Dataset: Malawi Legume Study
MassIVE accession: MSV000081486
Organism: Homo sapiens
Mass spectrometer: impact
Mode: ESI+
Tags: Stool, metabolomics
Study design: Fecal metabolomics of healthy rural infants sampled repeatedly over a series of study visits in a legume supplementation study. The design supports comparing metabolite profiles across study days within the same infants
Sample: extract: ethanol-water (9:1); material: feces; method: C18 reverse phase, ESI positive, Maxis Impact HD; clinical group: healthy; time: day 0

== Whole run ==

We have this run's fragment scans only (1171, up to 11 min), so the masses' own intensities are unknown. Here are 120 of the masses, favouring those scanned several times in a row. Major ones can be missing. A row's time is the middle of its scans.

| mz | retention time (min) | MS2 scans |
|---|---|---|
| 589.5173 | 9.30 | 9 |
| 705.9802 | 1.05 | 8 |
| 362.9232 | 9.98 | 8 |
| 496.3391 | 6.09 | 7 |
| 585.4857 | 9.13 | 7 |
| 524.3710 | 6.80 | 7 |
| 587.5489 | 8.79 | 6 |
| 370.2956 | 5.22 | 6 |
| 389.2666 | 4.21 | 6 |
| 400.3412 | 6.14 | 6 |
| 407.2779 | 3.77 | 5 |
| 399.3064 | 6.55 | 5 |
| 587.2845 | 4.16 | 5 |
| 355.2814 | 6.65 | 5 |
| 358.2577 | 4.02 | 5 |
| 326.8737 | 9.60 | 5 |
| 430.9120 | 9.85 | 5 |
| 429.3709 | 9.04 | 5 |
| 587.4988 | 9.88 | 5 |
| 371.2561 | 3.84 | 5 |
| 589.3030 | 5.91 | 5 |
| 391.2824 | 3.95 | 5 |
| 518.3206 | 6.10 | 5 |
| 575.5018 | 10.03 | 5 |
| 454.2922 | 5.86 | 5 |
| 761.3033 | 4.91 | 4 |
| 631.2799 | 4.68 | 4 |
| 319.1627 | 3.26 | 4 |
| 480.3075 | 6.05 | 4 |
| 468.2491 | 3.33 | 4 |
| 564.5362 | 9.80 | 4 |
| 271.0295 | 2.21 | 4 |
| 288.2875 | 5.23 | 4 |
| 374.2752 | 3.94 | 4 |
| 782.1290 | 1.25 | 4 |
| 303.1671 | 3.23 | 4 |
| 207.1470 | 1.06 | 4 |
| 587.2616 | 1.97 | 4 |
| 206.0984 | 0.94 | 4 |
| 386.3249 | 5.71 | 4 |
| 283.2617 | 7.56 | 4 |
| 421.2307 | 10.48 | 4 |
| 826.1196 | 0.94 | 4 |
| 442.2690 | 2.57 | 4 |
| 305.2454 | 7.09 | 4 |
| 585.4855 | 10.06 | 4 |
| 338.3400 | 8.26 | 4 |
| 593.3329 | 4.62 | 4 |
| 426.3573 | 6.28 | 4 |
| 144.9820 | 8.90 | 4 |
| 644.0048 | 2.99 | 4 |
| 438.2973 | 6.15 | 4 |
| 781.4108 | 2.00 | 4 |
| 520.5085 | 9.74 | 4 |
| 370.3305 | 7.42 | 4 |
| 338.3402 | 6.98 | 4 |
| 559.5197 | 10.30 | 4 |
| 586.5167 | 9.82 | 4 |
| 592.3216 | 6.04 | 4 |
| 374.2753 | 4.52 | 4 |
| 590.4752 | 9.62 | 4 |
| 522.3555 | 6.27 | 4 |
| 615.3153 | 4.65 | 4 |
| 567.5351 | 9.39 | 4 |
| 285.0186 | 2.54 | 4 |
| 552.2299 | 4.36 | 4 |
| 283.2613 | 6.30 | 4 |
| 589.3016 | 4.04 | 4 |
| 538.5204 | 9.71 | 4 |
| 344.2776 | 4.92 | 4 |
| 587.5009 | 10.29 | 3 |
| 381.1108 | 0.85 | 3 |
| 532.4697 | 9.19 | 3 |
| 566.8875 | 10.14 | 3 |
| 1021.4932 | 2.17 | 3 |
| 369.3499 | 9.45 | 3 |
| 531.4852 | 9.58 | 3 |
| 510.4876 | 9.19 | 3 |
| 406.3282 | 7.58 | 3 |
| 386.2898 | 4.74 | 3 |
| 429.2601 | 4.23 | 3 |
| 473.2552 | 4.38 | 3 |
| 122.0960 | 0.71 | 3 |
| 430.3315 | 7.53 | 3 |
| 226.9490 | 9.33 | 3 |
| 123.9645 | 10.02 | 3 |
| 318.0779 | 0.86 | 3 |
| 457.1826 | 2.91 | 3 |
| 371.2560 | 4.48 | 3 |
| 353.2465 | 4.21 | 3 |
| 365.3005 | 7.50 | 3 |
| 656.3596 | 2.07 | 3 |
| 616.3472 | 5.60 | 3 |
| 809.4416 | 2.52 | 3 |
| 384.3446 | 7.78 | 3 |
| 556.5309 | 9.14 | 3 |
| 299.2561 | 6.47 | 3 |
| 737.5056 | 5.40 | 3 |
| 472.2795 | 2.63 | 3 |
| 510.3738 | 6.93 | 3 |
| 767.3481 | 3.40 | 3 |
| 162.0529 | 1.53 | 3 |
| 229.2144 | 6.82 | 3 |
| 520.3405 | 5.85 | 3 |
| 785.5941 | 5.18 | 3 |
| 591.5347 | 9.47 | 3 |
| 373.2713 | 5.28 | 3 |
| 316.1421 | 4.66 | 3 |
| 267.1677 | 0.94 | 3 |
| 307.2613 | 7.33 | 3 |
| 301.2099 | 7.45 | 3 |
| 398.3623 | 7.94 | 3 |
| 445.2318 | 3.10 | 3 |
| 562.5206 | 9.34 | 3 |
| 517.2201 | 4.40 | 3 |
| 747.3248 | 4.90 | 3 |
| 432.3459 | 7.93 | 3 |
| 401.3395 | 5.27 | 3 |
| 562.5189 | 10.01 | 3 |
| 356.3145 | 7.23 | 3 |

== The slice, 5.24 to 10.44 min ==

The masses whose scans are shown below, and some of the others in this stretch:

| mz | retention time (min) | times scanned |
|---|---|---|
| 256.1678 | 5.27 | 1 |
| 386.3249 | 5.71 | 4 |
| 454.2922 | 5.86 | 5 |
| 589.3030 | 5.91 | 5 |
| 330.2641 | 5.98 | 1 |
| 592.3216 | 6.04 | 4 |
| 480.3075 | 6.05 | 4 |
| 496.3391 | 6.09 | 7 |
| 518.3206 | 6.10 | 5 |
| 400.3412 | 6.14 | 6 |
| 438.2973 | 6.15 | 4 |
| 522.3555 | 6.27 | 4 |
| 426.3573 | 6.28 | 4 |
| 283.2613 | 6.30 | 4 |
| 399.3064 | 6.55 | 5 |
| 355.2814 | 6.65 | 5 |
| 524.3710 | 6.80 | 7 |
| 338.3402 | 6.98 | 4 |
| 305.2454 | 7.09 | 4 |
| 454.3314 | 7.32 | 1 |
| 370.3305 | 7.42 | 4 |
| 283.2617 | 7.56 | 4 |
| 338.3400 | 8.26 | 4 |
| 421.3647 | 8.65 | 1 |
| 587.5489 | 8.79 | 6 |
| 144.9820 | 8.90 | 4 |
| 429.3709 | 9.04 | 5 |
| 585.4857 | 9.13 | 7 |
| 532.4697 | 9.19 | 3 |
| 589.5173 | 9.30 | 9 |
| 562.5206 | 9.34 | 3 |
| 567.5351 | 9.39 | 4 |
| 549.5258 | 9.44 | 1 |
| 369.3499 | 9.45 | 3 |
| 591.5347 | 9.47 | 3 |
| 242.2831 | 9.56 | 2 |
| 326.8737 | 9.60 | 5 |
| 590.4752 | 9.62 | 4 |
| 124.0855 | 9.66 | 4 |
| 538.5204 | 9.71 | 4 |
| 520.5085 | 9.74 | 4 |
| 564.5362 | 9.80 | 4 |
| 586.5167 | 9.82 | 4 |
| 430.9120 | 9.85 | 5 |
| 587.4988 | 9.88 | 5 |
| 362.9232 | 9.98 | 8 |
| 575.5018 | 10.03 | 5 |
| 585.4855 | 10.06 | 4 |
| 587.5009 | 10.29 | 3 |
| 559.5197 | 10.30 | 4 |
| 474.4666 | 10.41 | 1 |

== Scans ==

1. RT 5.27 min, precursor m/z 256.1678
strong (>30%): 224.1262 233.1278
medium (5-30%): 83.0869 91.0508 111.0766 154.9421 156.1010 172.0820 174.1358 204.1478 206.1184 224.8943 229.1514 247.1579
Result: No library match. No confident formula. Small ions: 83.0869 C6H11+.

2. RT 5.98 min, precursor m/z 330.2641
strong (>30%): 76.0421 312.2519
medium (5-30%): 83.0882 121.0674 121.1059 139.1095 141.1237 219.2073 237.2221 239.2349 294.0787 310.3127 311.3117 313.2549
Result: [M+H]+ of C18H35NO4; a weak lead is 3-hydroxyhexadecanoyl glycine, CCCCCCCCCCCCCC(O)CC(=O)NCC(=O)O or something close to it.

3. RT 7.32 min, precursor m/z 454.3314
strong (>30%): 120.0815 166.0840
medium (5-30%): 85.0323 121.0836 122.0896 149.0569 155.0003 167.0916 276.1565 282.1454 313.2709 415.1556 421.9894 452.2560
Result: C29H44NO3+; most likely C29H43NO3 as [M+H]+. No structure assigned. Much of the strong signal is not assigned to this ion.

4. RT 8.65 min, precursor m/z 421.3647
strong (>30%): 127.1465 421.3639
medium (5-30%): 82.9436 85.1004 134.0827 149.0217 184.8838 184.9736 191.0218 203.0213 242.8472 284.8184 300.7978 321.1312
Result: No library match. No confident formula. Small ions: 85.1004 C6H13+.

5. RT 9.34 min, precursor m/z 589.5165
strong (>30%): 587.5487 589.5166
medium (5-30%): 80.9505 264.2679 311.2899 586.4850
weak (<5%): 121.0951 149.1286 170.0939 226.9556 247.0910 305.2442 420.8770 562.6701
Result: Best ion formula, uncertain: C36H70NaO4+. Another ion of the same compound would help confirm this.

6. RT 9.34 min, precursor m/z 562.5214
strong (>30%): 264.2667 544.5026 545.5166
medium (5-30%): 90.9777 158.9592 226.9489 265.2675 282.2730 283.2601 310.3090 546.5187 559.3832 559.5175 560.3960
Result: Composition C36H68NO3+; not identified further. A better scan would help confirm this.

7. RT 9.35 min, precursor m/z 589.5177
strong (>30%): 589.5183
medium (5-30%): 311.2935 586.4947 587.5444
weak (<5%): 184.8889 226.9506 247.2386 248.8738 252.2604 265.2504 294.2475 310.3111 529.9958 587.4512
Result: Composition C36H70NaO4+; not identified further. Another ion of the same compound would help confirm this.

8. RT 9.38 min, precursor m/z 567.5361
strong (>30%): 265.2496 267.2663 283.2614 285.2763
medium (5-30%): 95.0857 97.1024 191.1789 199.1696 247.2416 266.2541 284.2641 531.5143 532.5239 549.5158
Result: Composition C36H71O4+; not identified further. Class: Fatty Acyls.
Assigned peaks: 95.0857 C7H11+ | 97.1024 C7H13+ | 191.1789 C14H23+ | 199.1696 C12H23O2+ | 247.2416 C18H31+ | 267.2663 C18H35O+ | 283.2614 C18H35O2+ | 531.5143 C36H67O2+ (loss of 2 H2O)

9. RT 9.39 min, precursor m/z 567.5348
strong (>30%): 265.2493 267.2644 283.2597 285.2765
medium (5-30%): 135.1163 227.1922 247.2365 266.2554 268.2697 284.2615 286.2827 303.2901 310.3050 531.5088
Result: Composition C36H71O4+; not identified further. A better scan would help confirm this. Much of the strong signal is not assigned to this ion.

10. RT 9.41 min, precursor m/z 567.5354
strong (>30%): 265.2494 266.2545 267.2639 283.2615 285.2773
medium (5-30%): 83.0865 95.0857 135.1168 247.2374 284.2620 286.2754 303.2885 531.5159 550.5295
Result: Composition C36H71O4+; not identified further. A better scan would help confirm this. Much of the strong signal is not assigned to this ion.

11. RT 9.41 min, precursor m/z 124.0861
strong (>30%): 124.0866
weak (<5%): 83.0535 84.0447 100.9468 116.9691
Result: Best ion formula, uncertain: C6H10N3+. A better scan would help confirm this.

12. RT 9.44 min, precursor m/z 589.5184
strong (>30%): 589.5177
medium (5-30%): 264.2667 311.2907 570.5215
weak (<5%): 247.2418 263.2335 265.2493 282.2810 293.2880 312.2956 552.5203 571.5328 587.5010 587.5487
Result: Best ion formula, uncertain: C36H70NaO4+. A better scan would help confirm this.

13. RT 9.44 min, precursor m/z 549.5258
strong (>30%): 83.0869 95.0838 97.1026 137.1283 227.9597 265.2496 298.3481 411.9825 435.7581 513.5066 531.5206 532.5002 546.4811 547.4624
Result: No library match. No confident formula. Mass differences fit NH3 to 532.5002, 2 H2O to 513.5066. Small ions: 83.0869 C6H11+.

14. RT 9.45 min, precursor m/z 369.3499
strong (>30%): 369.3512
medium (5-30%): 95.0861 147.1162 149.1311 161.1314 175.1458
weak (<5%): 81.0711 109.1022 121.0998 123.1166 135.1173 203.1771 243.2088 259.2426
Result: Composition C27H45+; not identified further. A better scan would help confirm this.
Assigned peaks: 81.0711 C6H9+ | 95.0861 C7H11+ | 109.1022 C8H13+ | 123.1166 C9H15+ | 135.1173 C10H15+ | 147.1162 C11H15+ | 161.1314 C12H17+ | 259.2426 C19H31+ | 369.3512 precursor

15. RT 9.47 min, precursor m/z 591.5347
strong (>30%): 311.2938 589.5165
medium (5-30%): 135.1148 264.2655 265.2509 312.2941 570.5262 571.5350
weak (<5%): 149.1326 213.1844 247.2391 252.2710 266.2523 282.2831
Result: Composition C38H71O4+; not identified further.

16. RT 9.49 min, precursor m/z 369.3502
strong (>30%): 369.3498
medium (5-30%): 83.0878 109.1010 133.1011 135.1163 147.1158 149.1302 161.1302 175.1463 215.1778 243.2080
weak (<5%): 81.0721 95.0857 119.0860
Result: [M+H-H2O]+ of C27H46O; best candidate, uncertain: Cholesterol, CC(C)CCCC(C)C1CCC2C3CC=C4CC(O)CCC4(C)C3CCC12C.

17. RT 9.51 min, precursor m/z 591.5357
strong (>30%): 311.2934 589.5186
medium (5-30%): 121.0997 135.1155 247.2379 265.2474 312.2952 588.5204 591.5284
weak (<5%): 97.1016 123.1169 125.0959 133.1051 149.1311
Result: Composition C38H71O4+; not identified further. A better scan would help confirm this.

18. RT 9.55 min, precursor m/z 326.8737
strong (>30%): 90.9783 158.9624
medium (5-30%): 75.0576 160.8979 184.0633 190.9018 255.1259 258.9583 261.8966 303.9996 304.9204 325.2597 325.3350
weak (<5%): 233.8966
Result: Likely salt cluster ion: C2H6O6Cl2Na4K+.

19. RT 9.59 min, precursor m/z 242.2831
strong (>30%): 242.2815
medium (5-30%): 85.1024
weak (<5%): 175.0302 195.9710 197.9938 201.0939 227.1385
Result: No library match. Tentative formulas, best first: C16H36N+ 0.20.

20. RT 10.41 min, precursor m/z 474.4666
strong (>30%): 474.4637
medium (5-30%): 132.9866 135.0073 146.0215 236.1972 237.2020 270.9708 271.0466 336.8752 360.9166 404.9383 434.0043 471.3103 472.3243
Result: Best ion formula, uncertain: C30H61NNaO+. Another ion of the same compound would help confirm this.

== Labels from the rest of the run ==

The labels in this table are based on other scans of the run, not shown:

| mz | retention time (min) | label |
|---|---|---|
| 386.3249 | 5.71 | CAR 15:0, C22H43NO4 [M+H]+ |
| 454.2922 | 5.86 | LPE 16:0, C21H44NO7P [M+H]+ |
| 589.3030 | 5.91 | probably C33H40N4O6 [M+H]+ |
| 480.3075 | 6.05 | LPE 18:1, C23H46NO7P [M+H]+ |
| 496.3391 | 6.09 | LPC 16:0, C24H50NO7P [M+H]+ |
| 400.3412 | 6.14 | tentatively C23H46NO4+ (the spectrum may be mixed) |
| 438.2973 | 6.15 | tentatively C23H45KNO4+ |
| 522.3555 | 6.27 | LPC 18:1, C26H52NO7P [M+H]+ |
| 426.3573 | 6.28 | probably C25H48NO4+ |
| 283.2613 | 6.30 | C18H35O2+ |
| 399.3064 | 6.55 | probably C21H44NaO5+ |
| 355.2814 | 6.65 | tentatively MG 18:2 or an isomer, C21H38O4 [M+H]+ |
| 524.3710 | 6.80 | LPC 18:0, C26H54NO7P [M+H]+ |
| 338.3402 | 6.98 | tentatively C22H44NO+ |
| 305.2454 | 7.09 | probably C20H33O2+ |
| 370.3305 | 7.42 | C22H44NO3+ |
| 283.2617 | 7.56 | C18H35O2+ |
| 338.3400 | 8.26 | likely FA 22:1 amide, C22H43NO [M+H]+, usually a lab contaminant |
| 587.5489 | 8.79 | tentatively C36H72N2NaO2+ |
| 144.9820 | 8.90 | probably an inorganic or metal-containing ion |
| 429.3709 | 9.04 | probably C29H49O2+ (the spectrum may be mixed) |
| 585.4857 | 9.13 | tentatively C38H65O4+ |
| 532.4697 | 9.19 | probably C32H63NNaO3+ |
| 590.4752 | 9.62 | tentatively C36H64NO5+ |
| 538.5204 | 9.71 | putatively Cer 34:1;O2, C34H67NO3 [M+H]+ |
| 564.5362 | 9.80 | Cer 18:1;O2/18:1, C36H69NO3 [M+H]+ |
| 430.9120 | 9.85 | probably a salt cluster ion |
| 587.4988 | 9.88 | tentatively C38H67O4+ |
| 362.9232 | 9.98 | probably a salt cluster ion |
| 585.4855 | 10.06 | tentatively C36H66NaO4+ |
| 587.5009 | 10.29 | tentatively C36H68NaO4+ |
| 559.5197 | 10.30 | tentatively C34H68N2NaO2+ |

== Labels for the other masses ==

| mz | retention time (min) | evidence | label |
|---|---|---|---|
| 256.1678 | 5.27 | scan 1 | unknown |
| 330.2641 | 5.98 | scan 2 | tentatively 3-hydroxyhexadecanoyl glycine or an isomer, C18H35NO4 [M+H]+ |
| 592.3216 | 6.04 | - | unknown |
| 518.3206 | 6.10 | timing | probably [M+Na]+ of the molecule that gives 496.3391 (LPC 16:0) |
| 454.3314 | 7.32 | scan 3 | probably C29H43NO3 [M+H]+ (the spectrum may be mixed) |
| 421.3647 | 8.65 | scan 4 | unknown |
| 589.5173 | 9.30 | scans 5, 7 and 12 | tentatively C36H70NaO4+ |
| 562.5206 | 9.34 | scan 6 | probably C36H68NO3+ |
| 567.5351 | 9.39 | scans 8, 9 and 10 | C36H71O4+ |
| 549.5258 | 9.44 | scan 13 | unknown |
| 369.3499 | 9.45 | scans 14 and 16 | tentatively Cholesterol, C27H46O [M+H-H2O]+ |
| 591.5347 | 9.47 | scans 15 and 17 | probably C38H71O4+ |
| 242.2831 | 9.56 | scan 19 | unknown |
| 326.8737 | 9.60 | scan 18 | probably a salt cluster ion |
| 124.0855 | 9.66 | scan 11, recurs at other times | tentatively C6H10N3+ (perhaps background, or a peak's tail) |
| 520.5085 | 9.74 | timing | probably [M+H-H2O]+ of the molecule that gives 538.5204 (putatively Cer 34:1;O2) |
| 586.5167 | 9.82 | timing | probably [M+Na]+ of the molecule that gives 564.5362 (Cer 18:1;O2/18:1) |
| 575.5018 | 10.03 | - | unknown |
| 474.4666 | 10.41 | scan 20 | tentatively C30H61NNaO+ |

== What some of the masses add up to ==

- At 6.09 min, 2 masses probably come from one molecule, LPC 16:0 (C24H50NO7P): 496.3391 [M+H]+ and 518.3206 [M+Na]+.
- At 9.71 min, 2 masses probably come from one molecule, putatively Cer 34:1;O2 (C34H67NO3): 538.5204 [M+H]+ and 520.5085 [M+H-H2O]+.
- At 9.80 min, 2 masses probably come from one molecule, Cer 18:1;O2/18:1 (C36H69NO3): 564.5362 [M+H]+ and 586.5167 [M+Na]+.